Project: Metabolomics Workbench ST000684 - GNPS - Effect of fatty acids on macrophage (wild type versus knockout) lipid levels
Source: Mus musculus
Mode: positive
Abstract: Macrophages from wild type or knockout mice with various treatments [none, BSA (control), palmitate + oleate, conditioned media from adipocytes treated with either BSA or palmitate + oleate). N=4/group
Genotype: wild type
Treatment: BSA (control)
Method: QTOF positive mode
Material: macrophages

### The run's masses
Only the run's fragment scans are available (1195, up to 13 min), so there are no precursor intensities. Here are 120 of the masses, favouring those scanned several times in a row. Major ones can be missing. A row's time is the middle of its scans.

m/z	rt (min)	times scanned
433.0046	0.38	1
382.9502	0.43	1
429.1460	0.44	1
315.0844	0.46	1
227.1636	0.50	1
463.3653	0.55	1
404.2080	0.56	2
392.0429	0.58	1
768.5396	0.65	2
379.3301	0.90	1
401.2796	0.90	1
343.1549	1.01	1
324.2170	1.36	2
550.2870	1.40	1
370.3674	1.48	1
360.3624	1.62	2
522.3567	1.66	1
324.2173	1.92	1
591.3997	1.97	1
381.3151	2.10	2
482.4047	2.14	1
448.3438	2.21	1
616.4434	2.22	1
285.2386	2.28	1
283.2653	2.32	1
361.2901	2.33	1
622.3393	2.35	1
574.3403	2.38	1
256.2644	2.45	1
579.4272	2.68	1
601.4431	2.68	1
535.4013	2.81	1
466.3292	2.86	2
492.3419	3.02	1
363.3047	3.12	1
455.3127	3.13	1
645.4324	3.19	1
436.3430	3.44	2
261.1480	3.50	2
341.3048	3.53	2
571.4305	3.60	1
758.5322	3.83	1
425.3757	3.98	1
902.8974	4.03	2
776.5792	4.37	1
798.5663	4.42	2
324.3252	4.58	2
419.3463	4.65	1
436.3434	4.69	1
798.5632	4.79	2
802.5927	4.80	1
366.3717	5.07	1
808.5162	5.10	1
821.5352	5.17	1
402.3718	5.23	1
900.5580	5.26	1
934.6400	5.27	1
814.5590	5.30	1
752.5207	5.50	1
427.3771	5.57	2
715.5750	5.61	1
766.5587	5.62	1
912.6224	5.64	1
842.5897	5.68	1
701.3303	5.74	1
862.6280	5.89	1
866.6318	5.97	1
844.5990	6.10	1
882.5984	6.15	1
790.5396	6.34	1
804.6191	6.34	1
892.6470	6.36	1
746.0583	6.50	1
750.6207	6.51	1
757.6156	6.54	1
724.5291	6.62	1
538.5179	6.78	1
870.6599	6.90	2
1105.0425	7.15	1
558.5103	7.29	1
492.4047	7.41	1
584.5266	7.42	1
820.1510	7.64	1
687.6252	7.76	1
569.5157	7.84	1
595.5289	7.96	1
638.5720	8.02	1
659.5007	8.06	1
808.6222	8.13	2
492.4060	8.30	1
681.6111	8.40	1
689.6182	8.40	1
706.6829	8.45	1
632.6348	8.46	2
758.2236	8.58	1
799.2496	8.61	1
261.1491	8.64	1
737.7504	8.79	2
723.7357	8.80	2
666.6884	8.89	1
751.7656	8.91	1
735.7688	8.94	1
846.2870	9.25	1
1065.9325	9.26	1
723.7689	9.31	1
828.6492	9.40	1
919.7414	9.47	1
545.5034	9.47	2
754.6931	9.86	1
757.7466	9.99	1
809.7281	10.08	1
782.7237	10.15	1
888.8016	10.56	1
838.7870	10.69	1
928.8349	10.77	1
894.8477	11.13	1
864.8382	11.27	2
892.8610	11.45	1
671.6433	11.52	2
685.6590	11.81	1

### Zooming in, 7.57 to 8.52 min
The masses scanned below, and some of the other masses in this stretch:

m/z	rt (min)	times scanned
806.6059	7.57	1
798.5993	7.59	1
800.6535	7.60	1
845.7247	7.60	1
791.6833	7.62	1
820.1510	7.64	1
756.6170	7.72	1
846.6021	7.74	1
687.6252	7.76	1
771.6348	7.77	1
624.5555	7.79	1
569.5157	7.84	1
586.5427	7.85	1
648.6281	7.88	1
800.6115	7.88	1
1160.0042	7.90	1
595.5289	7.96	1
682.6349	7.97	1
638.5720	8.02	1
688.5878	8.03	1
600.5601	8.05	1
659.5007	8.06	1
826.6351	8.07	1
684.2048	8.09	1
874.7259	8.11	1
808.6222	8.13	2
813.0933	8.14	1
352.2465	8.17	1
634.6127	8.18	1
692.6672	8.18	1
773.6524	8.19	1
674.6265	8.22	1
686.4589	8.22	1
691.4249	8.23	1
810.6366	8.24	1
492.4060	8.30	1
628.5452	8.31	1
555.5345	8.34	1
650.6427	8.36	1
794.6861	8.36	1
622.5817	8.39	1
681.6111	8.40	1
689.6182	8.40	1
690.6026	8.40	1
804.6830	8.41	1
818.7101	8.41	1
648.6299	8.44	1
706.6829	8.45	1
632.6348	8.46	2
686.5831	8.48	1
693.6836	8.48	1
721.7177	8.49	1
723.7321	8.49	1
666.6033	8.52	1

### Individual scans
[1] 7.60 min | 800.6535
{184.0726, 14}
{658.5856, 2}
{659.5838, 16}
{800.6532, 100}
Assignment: Tentative composition C46H91NO7P+. Class: Glycerophospholipids.
Peak assignments: 184.0726 = C5H15NO4P+; 658.5856 = C39H81NO4P+; 800.6532 = C46H91NO7P+ (precursor)

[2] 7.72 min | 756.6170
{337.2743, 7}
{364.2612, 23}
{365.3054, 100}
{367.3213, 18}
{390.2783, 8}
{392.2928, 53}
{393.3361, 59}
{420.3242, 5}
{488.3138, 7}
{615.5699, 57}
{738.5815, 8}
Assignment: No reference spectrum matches. Tentative formulas, best first: C47H82NO6+ 0.24.

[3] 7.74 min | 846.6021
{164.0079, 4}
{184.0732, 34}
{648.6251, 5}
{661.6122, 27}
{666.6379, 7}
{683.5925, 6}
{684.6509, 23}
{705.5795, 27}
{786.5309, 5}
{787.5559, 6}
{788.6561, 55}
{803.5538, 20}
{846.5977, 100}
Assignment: Tentative composition C47H86NNaO8P+. This ion alone may not settle the call.
Peak assignments: 164.0079 = C2H8NNaO4P+; 666.6379 = C42H84NO4+; 787.5559 = C45H81NaO7P+ (C2H5NO lost); 803.5538 = C45H81NaO8P+ (C2H5N lost); 846.5977 = C47H86NNaO8P+ (precursor)

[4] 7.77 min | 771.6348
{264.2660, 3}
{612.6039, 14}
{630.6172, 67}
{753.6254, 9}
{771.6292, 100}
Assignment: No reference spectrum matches. Formula: undetermined. Neutral losses: H2O to 753.6254, C2H8NO4P to 630.6172.

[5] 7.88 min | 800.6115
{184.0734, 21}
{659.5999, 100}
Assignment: Tentative composition C45H87NO8P+.
Peak assignments: 184.0734 = C5H15NO4P+; 659.5999 = C43H79O4+

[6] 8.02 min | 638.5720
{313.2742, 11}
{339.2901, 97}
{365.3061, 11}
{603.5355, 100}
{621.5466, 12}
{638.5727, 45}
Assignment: Level 3: DG 18:1_18:1 | C39H72O5 | [M+NH4]+.
Peak assignments: 313.2742 = C19H37O3+; 339.2901 = C21H39O3+; 365.3061 = C23H41O3+; 603.5355 = C39H71O4+ (H2O + NH3 lost); 621.5466 = C39H73O5+ (NH3 lost); 638.5727 = C39H76NO5+ (precursor)

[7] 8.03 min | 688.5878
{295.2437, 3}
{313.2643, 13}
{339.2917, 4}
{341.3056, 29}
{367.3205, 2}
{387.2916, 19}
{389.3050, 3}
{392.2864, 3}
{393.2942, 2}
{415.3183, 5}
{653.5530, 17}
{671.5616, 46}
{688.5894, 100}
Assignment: The fragments point to diacylglycerol: DG 18:0_22:5, C43H74O5, [M+NH4]+.
Peak assignments: 295.2437 = C22H31+; 341.3056 = C21H41O3+; 367.3205 = C23H43O3+; 387.2916 = C25H39O3+; 389.3050 = C25H41O3+; 415.3183 = C27H43O3+; 653.5530 = C43H73O4+ (H2O + NH3 lost); 671.5616 = C43H75O5+ (NH3 lost); 688.5894 = C43H78NO5+ (precursor)

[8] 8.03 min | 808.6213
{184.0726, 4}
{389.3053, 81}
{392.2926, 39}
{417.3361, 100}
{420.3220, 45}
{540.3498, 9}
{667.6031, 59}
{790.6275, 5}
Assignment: Tentatively the lipid PE O-42:5 (C47H86NO7P, [M+H]+).
Peak assignments: 184.0726 = C5H15NO4P+; 389.3053 = C25H41O3+; 417.3361 = C27H45O3+; 420.3220 = C22H47NO4P+; 667.6031 = C45H79O3+

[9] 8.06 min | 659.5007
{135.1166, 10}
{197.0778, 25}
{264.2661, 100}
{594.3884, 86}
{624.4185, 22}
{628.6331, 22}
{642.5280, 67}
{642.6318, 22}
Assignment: Elutes with scan 6, and together they fit one molecule, C39H72O5, as [M+NH4]+ there and [M+K]+ here. So this ion is probably C39H72KO5+.

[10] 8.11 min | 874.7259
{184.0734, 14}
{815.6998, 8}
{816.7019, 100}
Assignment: C50H101NO8P+; most likely C50H100NO8P as [M+H]+. No structure assigned. Class: Glycerophospholipids.
Peak assignments: 184.0734 = C5H15NO4P+

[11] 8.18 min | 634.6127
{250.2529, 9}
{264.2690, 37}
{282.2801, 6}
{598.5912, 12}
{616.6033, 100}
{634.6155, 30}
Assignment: ceramide; Cer 18:1;O2/23:1; C41H79NO3; [M+H]+. Double-bond positions are not determined.
Peak assignments: 250.2529 = C17H32N+; 264.2690 = C18H34N+; 282.2801 = C18H36NO+; 598.5912 = C41H76NO+ (2 H2O lost); 616.6033 = C41H78NO2+ (H2O lost); 634.6155 = C41H80NO3+ (precursor)

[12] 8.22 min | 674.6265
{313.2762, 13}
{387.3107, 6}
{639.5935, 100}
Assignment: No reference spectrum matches. Tentative formulas, best first: C40H84NO6+ 0.34.

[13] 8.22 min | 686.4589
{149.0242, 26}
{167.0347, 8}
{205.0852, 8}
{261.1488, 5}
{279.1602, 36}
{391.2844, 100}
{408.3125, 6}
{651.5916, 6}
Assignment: Tentative composition C40H64NO8+. This ion alone may not settle the call.
Peak assignments: 149.0242 = C8H5O3+; 167.0347 = C8H7O4+; 205.0852 = C12H13O3+; 261.1488 = C16H21O3+; 279.1602 = C16H23O4+; 391.2844 = C24H39O4+; 408.3125 = C24H42NO4+

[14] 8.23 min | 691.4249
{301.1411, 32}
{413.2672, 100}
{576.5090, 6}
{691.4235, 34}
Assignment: Tentative composition C40H60NaO8+.
Peak assignments: 301.1411 = C16H22NaO4+; 691.4235 = C40H60NaO8+ (precursor)

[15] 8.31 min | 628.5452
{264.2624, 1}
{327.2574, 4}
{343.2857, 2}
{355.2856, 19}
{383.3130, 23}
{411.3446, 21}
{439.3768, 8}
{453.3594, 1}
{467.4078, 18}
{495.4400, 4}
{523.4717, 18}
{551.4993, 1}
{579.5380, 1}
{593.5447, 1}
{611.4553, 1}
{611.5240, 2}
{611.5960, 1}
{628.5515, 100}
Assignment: Tentative composition C37H74NO6+.
Peak assignments: 327.2574 = C22H33NO+•; 343.2857 = C20H39O4+; 355.2856 = C21H39O4+; 383.3130 = C23H43O4+; 411.3446 = C25H47O4+; 439.3768 = C27H51O4+; 467.4078 = C29H55O4+; 495.4400 = C31H59O4+; 523.4717 = C33H63O4+; 611.5240 = C37H71O6+ (NH3 lost); 628.5515 = C37H74NO6+ (precursor)

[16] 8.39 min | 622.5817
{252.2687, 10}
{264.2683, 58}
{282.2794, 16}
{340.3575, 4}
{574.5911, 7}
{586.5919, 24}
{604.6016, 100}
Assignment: Composition C39H76NO4+; not identified further. Some main peaks are unassigned, so the spectrum may be mixed.

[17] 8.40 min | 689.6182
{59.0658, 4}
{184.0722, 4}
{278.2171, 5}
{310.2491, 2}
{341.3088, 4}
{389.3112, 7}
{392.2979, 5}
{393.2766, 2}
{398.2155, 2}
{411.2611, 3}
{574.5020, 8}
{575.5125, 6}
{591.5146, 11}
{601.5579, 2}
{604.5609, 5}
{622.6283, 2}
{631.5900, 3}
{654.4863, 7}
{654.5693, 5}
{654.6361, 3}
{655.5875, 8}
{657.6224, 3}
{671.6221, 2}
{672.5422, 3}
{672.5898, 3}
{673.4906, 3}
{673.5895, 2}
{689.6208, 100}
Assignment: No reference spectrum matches. Formula: undetermined. Neutral losses: NH3 to 672.5898.

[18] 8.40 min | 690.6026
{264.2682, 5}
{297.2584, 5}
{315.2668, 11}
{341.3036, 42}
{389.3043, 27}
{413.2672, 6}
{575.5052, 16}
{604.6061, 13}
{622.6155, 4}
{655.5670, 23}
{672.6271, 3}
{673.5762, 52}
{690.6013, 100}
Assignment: Composition C43H80NO5+; not identified further. Class: Glycerolipids.
Peak assignments: 264.2682 = C18H34N+; 297.2584 = C22H33+; 315.2668 = C22H35O+; 341.3036 = C21H41O3+; 389.3043 = C25H41O3+; 575.5052 = C37H67O4+; 604.6061 = C40H78NO2+ (C3H2O3 lost); 655.5670 = C43H75O4+ (H2O + NH3 lost); 673.5762 = C43H77O5+ (NH3 lost); 690.6013 = C43H80NO5+ (precursor)

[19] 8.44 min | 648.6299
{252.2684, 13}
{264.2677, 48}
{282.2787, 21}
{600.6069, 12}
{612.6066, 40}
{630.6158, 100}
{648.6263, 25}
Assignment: Cer 18:1;O2/24:1, C42H81NO3, [M+H]+; ceramide by its class-specific fragments.
Peak assignments: 252.2684 = C17H34N+; 264.2677 = C18H34N+; 282.2787 = C18H36NO+; 600.6069 = C41H78NO+ (CH4O2 lost); 612.6066 = C42H78NO+ (2 H2O lost); 630.6158 = C42H80NO2+ (H2O lost); 648.6263 = C42H82NO3+ (precursor)

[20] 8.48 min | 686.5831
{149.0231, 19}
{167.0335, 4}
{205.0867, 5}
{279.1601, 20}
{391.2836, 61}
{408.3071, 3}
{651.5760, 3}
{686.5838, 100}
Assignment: Comes out with scan 19, and the two masses fit one molecule, C42H81NO3, as [M+H]+ there and [M+K]+ here. Tentatively the lipid Cer 42:2;O2 (C42H81NO3, [M+K]+). This ion alone may not settle the call.

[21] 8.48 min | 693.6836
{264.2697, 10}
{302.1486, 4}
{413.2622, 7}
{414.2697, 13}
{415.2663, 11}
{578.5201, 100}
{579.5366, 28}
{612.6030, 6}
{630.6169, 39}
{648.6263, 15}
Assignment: Likely inorganic or metal-containing ion.

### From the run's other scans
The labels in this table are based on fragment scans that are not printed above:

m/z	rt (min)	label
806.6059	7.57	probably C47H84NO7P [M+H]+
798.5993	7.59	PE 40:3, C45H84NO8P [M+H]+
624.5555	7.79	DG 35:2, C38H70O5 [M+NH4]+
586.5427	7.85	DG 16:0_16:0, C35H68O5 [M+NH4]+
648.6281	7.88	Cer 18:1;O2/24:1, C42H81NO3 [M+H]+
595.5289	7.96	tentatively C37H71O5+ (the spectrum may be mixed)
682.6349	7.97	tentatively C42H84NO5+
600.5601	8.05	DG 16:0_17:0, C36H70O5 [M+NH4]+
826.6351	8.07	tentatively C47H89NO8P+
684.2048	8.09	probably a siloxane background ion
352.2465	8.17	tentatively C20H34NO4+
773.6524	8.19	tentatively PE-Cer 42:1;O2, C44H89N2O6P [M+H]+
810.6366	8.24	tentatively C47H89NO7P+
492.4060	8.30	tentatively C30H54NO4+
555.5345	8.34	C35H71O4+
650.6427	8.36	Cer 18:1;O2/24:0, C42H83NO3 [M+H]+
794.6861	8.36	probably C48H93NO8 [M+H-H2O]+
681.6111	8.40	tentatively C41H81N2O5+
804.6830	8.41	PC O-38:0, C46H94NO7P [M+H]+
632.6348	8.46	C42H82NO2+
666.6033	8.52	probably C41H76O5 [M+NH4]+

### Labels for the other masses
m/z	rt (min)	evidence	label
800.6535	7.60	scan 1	tentatively C46H91NO7P+
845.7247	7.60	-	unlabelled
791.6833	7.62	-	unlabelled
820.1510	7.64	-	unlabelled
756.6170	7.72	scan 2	unlabelled
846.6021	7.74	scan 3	tentatively C47H86NNaO8P+
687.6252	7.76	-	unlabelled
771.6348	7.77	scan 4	unlabelled
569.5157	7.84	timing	probably [M+H]+ of the molecule that gives 586.5427 (DG 16:0_16:0)
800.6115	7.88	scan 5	tentatively C45H87NO8P+
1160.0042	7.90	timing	probably [2M+Na]+ of the molecule that gives 586.5427 (DG 16:0_16:0)
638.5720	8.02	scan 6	DG 18:1_18:1, C39H72O5 [M+NH4]+
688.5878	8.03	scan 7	DG 18:0_22:5, C43H74O5 [M+NH4]+
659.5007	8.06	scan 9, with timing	probably [M+K]+ of the molecule that gives 638.5720 (DG 18:1_18:1)
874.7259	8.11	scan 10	probably C50H100NO8P [M+H]+
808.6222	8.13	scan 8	tentatively PE O-42:5, C47H86NO7P [M+H]+
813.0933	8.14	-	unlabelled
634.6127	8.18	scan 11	Cer 18:1;O2/23:1, C41H79NO3 [M+H]+
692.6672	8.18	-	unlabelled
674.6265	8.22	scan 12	unlabelled
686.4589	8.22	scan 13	tentatively C40H64NO8+
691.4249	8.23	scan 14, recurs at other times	tentatively C40H60NaO8+ (perhaps background, or a peak's tail)
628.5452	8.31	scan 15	tentatively C37H74NO6+
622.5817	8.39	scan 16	probably C39H76NO4+ (the spectrum may be mixed)
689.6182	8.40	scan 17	unlabelled
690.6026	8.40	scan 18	C43H80NO5+
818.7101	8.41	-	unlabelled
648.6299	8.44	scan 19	Cer 18:1;O2/24:1, C42H81NO3 [M+H]+
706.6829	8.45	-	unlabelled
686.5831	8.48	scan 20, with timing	probably [M+K]+ of the molecule that gives 648.6299 (Cer 18:1;O2/24:1)
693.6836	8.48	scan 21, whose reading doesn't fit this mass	unlabelled
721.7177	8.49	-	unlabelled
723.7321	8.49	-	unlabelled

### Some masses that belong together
- At 7.85 min, 3 masses probably come from one molecule, DG 16:0_16:0 (C35H68O5): 586.5427 [M+NH4]+, 569.5157 [M+H]+ and 1160.0042 [2M+Na]+.
- At 8.02 min, 2 masses probably come from one molecule, DG 18:1_18:1 (C39H72O5): 638.5720 [M+NH4]+ and 659.5007 [M+K]+.
- At 8.44 min, 2 masses probably come from one molecule, Cer 18:1;O2/24:1 (C42H81NO3): 648.6299 [M+H]+ and 686.5831 [M+K]+.